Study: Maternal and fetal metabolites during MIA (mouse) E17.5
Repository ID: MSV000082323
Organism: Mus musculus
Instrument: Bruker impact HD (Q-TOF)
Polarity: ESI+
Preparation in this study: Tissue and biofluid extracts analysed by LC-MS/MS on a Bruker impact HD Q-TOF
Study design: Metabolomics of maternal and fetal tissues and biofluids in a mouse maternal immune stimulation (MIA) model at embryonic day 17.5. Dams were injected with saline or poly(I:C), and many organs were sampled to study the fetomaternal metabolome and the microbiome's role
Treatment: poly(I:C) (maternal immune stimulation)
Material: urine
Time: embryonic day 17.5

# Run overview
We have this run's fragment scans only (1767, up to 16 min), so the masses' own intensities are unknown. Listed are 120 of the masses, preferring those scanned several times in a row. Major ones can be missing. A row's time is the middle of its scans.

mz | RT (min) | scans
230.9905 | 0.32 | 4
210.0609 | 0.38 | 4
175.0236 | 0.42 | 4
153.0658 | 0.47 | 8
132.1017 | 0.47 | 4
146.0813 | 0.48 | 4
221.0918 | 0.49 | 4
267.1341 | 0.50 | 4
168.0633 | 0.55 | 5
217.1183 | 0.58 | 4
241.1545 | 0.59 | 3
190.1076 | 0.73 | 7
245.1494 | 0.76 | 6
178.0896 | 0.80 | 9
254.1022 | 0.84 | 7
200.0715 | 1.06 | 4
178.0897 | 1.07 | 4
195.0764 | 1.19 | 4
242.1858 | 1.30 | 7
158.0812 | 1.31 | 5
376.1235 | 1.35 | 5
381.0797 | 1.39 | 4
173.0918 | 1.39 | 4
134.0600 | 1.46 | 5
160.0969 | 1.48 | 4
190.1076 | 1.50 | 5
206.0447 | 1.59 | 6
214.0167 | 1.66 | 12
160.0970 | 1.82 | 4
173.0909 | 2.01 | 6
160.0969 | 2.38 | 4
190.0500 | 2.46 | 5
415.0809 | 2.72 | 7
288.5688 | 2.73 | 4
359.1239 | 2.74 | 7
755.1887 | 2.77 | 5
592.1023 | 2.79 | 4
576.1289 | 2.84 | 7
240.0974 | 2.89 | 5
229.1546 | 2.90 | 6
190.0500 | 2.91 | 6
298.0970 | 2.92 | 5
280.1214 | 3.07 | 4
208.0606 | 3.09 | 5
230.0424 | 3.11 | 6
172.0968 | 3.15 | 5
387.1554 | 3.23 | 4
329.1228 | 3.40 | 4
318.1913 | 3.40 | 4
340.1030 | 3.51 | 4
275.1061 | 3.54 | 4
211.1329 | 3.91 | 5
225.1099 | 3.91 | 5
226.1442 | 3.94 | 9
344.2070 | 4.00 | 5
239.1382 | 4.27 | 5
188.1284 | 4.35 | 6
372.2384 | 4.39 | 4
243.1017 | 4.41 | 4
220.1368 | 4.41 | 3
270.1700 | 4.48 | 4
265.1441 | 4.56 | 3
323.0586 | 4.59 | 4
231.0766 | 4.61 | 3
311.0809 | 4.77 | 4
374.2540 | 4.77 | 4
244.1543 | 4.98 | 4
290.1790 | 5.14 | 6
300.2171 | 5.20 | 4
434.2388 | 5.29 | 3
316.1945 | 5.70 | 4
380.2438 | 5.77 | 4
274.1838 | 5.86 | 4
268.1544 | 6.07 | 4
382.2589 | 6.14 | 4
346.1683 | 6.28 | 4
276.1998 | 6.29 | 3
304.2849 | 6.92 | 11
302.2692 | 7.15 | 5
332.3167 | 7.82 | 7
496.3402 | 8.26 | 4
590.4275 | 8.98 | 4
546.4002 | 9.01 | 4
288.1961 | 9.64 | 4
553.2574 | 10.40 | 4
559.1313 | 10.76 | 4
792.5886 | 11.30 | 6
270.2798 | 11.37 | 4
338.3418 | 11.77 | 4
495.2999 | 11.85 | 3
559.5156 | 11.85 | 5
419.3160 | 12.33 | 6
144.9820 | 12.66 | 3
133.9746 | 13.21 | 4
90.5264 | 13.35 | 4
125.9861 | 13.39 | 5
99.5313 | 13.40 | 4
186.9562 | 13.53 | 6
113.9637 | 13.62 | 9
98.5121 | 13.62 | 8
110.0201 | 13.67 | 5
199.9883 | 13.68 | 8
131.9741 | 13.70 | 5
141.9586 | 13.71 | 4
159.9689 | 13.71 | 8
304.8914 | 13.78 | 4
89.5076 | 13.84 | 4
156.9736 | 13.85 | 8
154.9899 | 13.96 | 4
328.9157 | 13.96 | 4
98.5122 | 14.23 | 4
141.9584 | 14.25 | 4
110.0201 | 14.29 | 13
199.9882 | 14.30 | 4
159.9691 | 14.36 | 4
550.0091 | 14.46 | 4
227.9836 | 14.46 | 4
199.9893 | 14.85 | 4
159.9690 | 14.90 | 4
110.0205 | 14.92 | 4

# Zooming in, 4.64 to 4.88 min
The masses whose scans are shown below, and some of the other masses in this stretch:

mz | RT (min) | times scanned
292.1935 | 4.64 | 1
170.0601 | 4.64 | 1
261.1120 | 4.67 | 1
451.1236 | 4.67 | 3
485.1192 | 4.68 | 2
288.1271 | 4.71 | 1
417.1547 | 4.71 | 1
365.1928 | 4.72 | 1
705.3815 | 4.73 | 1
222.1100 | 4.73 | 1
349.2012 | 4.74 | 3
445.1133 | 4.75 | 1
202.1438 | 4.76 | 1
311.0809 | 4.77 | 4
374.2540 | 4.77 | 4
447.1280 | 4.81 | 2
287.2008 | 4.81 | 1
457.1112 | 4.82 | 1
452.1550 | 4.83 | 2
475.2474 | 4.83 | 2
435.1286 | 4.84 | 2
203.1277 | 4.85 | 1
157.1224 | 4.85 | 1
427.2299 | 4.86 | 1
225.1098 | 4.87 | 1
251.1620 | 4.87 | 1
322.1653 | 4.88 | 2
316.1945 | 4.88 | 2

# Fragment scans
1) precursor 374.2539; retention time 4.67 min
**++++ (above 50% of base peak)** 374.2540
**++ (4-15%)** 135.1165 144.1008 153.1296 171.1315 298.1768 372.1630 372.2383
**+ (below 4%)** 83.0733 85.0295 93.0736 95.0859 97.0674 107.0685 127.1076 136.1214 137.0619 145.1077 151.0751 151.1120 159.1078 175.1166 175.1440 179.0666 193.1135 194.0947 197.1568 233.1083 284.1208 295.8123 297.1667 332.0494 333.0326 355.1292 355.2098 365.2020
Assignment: Tentative composition C19H36NO6+. This scan alone may not settle the call.

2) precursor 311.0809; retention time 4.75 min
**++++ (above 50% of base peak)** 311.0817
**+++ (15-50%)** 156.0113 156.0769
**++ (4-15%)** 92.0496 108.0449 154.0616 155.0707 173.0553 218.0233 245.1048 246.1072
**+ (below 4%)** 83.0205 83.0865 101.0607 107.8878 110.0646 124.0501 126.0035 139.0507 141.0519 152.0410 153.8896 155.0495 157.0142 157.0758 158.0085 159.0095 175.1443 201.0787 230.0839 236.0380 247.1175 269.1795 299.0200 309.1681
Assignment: Formula C12H14N4O4S, ion [M+H]+. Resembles Sulfadimethoxine (COc1cc(NS(=O)(=O)c2ccc(N)cc2)nc(OC)n1) but not peak for peak; possibly an isomer. The isomer Sulfadoxine (COc1ncnc(NS(=O)(=O)c2ccc(N)cc2)c1OC) fits about as well.
Peak formulas, by exact mass: 311.0817 = precursor; 247.1175 = C12H15N4O2+ (O2S lost); 245.1048 = C12H13N4O2+ (H2O2S lost); 236.0380 = C11H10NO3S+ (CH5N3O lost); 218.0233 = C6H8N3O4S+ (C6H7N lost); 173.0553 = C6H9N2O4+; 156.0769 = C6H10N3O2+; 156.0113 = C6H6NO2S+; 155.0707 = C8H11O3+; 154.0616 = C6H8N3O2+; 108.0449 = C6H6NO+; 92.0496 = C6H6N+

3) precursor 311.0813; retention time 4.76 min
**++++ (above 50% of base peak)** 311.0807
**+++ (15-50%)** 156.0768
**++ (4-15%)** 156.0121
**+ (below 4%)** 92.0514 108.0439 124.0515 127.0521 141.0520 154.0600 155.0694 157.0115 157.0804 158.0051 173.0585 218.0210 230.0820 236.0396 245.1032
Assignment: [M+H]+ of C12H14N4O4S: Sulfadimethoxine, COc1cc(NS(=O)(=O)c2ccc(N)cc2)nc(OC)n1, or an isomer much like it. Class: Benzene and substituted derivatives.
Chance of each structure for C12H14N4O4S [M+H]+: Sulfadimethoxine, COc1cc(NS(=O)(=O)c2ccc(N)cc2)nc(OC)n1 (0.40); sulphamoprine, COc1cc(OC)nc(NS(=O)(=O)c2ccc(N)cc2)n1 (0.09); Sulfadoxine, COc1ncnc(NS(=O)(=O)c2ccc(N)cc2)c1OC (0.05); other (0.46)
Peak formulas, by exact mass: 311.0807 = precursor; 245.1032 = C12H13N4O2+ (H2O2S lost); 156.0768 = C6H10N3O2+; 156.0121 = C6H6NO2S+; 155.0694 = C8H11O3+; 154.0600 = C6H8N3O2+; 108.0439 = C6H6NO+

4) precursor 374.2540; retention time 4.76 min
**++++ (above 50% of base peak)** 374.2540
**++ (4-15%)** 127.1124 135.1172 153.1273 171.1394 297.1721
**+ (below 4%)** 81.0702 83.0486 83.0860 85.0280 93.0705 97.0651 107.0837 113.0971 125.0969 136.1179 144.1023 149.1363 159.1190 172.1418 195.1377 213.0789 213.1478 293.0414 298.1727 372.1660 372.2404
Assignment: C19H36NO6+; most likely C19H35NO6 as [M+H]+. No structure assigned.
Chance of each structure for C19H35NO6 [M+H]+: CCCCCC(O)C1CCC(CC(=O)OC(CC(=O)[O-])C[N+](C)(C)C)O1 (in silico) (0.12); other (0.88)
Peak formulas, by exact mass: 374.2540 = precursor; 297.1721 = C16H25O5+; 213.1478 = C12H21O3+; 195.1377 = C12H19O2+; 171.1394 = C10H19O2+; 153.1273 = C10H17O+; 144.1023 = C7H14NO2+; 135.1172 = C10H15+; 127.1124 = C8H15O+; 125.0969 = C8H13O+; 113.0971 = C7H13O+; 97.0651 = C6H9O+; 93.0705 = C7H9+; 85.0280 = C4H5O2+; 83.0860 = C6H11+; 83.0486 = C5H7O+; 81.0702 = C6H9+

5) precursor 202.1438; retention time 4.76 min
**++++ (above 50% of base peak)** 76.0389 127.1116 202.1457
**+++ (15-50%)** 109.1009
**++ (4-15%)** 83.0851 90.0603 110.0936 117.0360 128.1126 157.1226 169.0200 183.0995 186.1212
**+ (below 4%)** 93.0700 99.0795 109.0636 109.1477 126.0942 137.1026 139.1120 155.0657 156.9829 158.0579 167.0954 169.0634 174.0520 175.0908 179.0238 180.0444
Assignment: C10H20NO3+; most likely C10H19NO3 as [M+H]+. No structure assigned. Class: Carboxylic acids and derivatives.
Chance of each structure for C10H19NO3 [M+H]+: Capryloylglycine, CCCCCCCC(=O)NCC(=O)O (0.47); other (0.53)
Peak formulas, by exact mass: 202.1457 = precursor; 157.1226 = C9H17O2+ (CH3NO lost); 127.1116 = C8H15O+ (C2H5NO2 lost); 109.1009 = C8H13+ (C2H7NO3 lost); 83.0851 = C6H11+; 76.0389 = C2H6NO2+

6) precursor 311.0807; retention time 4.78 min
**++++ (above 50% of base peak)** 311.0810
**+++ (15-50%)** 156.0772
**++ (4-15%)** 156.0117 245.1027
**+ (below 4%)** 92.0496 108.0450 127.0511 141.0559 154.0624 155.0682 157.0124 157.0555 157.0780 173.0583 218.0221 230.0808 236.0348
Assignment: C12H14N4O4S, seen as [M+H]+. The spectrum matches Sulfadimethoxine, COc1cc(NS(=O)(=O)c2ccc(N)cc2)nc(OC)n1 (MSI level 2). The spectrum does not separate it from Sulfadoxine (COc1ncnc(NS(=O)(=O)c2ccc(N)cc2)c1OC). Belongs to Benzenoids / Benzene and substituted derivatives.
Peak formulas, by exact mass: 311.0810 = precursor; 245.1027 = C12H13N4O2+ (H2O2S lost); 218.0221 = C6H8N3O4S+ (C6H7N lost); 156.0772 = C6H10N3O2+; 156.0117 = C6H6NO2S+; 127.0511 = C5H7N2O2+; 108.0450 = C6H6NO+; 92.0496 = C6H6N+

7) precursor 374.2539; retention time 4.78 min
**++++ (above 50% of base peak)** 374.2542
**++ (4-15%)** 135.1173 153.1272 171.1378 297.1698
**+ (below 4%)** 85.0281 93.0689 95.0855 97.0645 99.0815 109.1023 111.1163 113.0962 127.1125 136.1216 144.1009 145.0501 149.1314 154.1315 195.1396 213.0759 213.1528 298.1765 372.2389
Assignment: C19H36NO6+; most likely C19H35NO6 as [M+H]+. No structure assigned.
Chance of each structure for C19H35NO6 [M+H]+: CCCCCC(O)C1CCC(CC(=O)OC(CC(=O)[O-])C[N+](C)(C)C)O1 (in silico) (0.12); other (0.88)
Peak formulas, by exact mass: 374.2542 = precursor; 297.1698 = C16H25O5+; 195.1396 = C12H19O2+; 171.1378 = C10H19O2+; 153.1272 = C10H17O+; 149.1314 = C11H17+; 145.0501 = C6H9O4+; 144.1009 = C7H14NO2+; 135.1173 = C10H15+; 127.1125 = C8H15O+; 113.0962 = C7H13O+; 111.1163 = C8H15+; 109.1023 = C8H13+; 99.0815 = C6H11O+; 97.0645 = C6H9O+; 95.0855 = C7H11+; 93.0689 = C7H9+; 85.0281 = C4H5O2+

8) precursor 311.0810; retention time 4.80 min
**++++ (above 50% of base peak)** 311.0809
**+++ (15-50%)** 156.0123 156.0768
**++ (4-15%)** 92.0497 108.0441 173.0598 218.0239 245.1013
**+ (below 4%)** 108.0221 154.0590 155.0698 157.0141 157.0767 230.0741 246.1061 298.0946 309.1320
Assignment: Putatively Sulfadimethoxine (C12H14N4O4S, [M+H]+): COc1cc(NS(=O)(=O)c2ccc(N)cc2)nc(OC)n1 Ambiguous: Sulfadoxine (COc1ncnc(NS(=O)(=O)c2ccc(N)cc2)c1OC) fits too.
Peak formulas, by exact mass: 311.0809 = precursor; 245.1013 = C12H13N4O2+ (H2O2S lost); 218.0239 = C6H8N3O4S+ (C6H7N lost); 156.0768 = C6H10N3O2+; 156.0123 = C6H6NO2S+; 155.0698 = C8H11O3+; 108.0441 = C6H6NO+; 92.0497 = C6H6N+

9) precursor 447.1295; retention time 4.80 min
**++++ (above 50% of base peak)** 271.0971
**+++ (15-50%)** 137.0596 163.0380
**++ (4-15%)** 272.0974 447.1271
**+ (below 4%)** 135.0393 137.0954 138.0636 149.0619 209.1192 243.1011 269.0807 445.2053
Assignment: Tentative composition C22H23O10+.
Peak formulas, by exact mass: 447.1271 = precursor; 271.0971 = C16H15O4+; 163.0380 = C9H7O3+; 137.0596 = C8H9O2+

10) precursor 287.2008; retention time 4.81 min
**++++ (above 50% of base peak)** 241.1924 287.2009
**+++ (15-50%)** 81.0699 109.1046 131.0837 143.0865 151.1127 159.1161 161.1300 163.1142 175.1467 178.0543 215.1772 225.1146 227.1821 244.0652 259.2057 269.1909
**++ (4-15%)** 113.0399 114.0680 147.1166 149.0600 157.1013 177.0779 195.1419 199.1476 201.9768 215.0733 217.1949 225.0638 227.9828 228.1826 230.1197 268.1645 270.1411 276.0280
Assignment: C19H27O2+; most likely C19H26O2 as [M+H]+. No structure assigned.

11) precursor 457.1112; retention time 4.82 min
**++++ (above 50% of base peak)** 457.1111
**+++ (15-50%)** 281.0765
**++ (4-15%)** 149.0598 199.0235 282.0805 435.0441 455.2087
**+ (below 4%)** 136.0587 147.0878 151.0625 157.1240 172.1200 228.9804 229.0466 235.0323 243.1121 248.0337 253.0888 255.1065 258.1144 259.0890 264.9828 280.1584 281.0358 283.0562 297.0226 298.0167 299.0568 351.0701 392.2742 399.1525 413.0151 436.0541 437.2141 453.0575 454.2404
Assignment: Tentative composition C21H22NaO10+.

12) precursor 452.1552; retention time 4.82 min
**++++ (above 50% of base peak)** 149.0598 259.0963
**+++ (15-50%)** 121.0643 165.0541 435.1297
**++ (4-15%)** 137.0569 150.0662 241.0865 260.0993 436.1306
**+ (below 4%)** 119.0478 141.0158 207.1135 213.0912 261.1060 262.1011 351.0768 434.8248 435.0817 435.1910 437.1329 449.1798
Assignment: C21H26NO10+; most likely C21H22O10 as [M+NH4]+. No structure assigned.
Chance of each structure for C21H22O10 [M+NH4]+: CC(C(=O)c1ccc(OC2OC(C(=O)O)C(O)C(O)C2O)cc1O)c1ccc(O)cc1 (0.17); other (0.83)
Peak formulas, by exact mass: 435.1297 = C21H23O10+ (NH3 lost); 259.0963 = C15H15O4+; 241.0865 = C15H13O3+; 165.0541 = C9H9O3+; 149.0598 = C9H9O2+; 121.0643 = C8H9O+

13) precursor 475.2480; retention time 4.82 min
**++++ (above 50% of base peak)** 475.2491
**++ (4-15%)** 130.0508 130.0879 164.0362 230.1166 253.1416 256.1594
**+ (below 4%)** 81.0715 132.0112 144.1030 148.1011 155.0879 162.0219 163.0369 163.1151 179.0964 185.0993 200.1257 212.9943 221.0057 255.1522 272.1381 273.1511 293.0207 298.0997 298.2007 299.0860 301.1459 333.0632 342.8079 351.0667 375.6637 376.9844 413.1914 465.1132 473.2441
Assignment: Low-mass fragments fit 144.1030 C7H14NO2+.

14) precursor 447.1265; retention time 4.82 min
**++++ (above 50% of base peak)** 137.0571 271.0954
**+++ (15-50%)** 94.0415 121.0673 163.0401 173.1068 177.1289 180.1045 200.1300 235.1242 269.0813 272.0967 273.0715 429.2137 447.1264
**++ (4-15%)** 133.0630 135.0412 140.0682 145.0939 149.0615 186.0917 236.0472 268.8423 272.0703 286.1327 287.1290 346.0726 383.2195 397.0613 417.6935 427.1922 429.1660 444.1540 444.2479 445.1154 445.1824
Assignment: Tentative composition C22H23O10+. This scan alone may not settle the call. Much of the strong signal is not assigned to this ion.

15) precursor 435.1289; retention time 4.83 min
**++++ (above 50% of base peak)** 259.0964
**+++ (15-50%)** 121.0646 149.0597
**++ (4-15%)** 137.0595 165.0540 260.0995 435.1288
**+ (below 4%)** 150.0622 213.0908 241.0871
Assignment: Elutes with scan 12, and together they fit one molecule, C21H22O10, as [M+NH4]+ there and [M+H]+ here. So this ion is probably C21H23O10+.
Chance of each structure for C21H22O10 [M+H]+: CC(C(=O)c1ccc(OC2OC(C(=O)O)C(O)C(O)C2O)cc1O)c1ccc(O)cc1 (0.23); other (0.77)
Peak formulas, by exact mass: 435.1288 = precursor; 259.0964 = C15H15O4+; 165.0540 = C9H9O3+; 149.0597 = C9H9O2+; 137.0595 = C8H9O2+; 121.0646 = C8H9O+

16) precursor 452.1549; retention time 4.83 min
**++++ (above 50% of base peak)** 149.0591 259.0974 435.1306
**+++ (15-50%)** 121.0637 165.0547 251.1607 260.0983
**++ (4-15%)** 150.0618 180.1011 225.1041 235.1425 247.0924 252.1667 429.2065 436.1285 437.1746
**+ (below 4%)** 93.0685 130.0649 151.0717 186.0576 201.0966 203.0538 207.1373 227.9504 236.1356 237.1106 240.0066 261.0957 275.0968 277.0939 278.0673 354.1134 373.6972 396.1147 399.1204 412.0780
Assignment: C21H26NO10+; most likely C21H22O10 as [M+NH4]+. No structure assigned.
Chance of each structure for C21H22O10 [M+NH4]+: CC(C(=O)c1ccc(OC2OC(C(=O)O)C(O)C(O)C2O)cc1O)c1ccc(O)cc1 (0.17); other (0.83)
Peak formulas, by exact mass: 435.1306 = C21H23O10+ (NH3 lost); 259.0974 = C15H15O4+; 180.1011 = C10H14NO2+; 165.0547 = C9H9O3+; 149.0591 = C9H9O2+; 121.0637 = C8H9O+

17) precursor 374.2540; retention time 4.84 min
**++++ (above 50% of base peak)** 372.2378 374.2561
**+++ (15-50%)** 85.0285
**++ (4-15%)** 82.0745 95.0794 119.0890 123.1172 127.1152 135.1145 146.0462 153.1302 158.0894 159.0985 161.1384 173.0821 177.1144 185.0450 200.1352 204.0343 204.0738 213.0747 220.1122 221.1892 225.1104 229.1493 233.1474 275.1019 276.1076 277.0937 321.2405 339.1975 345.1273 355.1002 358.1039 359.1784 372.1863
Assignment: Tentative composition C19H36NO6+. This scan alone may not settle the call.

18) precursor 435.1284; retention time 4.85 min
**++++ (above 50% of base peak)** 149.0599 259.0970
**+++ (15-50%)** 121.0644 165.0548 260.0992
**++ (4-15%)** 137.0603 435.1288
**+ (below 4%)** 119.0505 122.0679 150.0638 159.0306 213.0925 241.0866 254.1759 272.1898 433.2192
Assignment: Comes out with scan 12, and the two masses fit one molecule, C21H22O10, as [M+NH4]+ there and [M+H]+ here. So this ion is probably C21H23O10+.
Chance of each structure for C21H22O10 [M+H]+: CC(C(=O)c1ccc(OC2OC(C(=O)O)C(O)C(O)C2O)cc1O)c1ccc(O)cc1 (0.23); other (0.77)
Peak formulas, by exact mass: 435.1288 = precursor; 259.0970 = C15H15O4+; 165.0548 = C9H9O3+; 149.0599 = C9H9O2+; 137.0603 = C8H9O2+; 121.0644 = C8H9O+

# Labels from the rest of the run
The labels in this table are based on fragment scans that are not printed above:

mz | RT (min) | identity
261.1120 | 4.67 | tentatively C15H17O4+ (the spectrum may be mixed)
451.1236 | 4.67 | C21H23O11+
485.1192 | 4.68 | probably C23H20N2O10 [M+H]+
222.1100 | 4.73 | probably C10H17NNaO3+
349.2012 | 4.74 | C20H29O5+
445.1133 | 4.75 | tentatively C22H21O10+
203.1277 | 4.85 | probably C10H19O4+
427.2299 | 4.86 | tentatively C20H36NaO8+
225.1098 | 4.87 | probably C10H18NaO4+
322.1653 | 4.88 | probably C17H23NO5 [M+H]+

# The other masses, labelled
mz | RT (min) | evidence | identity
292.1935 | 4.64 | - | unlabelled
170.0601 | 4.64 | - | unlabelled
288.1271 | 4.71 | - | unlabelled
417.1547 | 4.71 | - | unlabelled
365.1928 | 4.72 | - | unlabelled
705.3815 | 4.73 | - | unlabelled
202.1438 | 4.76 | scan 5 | probably C10H19NO3 [M+H]+
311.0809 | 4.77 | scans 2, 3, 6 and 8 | Sulfadimethoxine or an isomer, C12H14N4O4S [M+H]+, often an added standard
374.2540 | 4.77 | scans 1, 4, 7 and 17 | probably C19H35NO6 [M+H]+
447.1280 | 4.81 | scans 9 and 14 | tentatively C22H23O10+
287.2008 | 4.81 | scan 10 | probably C19H26O2 [M+H]+
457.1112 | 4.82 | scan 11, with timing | probably [M+Na]+ of the molecule that gives 435.1286 (C21H22O10)
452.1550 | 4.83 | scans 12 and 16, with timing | probably [M+NH4]+ of the molecule that gives 435.1286 (C21H22O10)
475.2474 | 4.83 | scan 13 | unlabelled
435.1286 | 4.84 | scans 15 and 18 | probably C21H22O10 [M+H]+
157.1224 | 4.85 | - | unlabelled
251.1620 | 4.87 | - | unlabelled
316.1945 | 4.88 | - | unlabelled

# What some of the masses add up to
- At 4.84 min, 3 masses probably come from one molecule, C21H22O10: 435.1286 [M+H]+, 457.1112 [M+Na]+ and 452.1550 [M+NH4]+.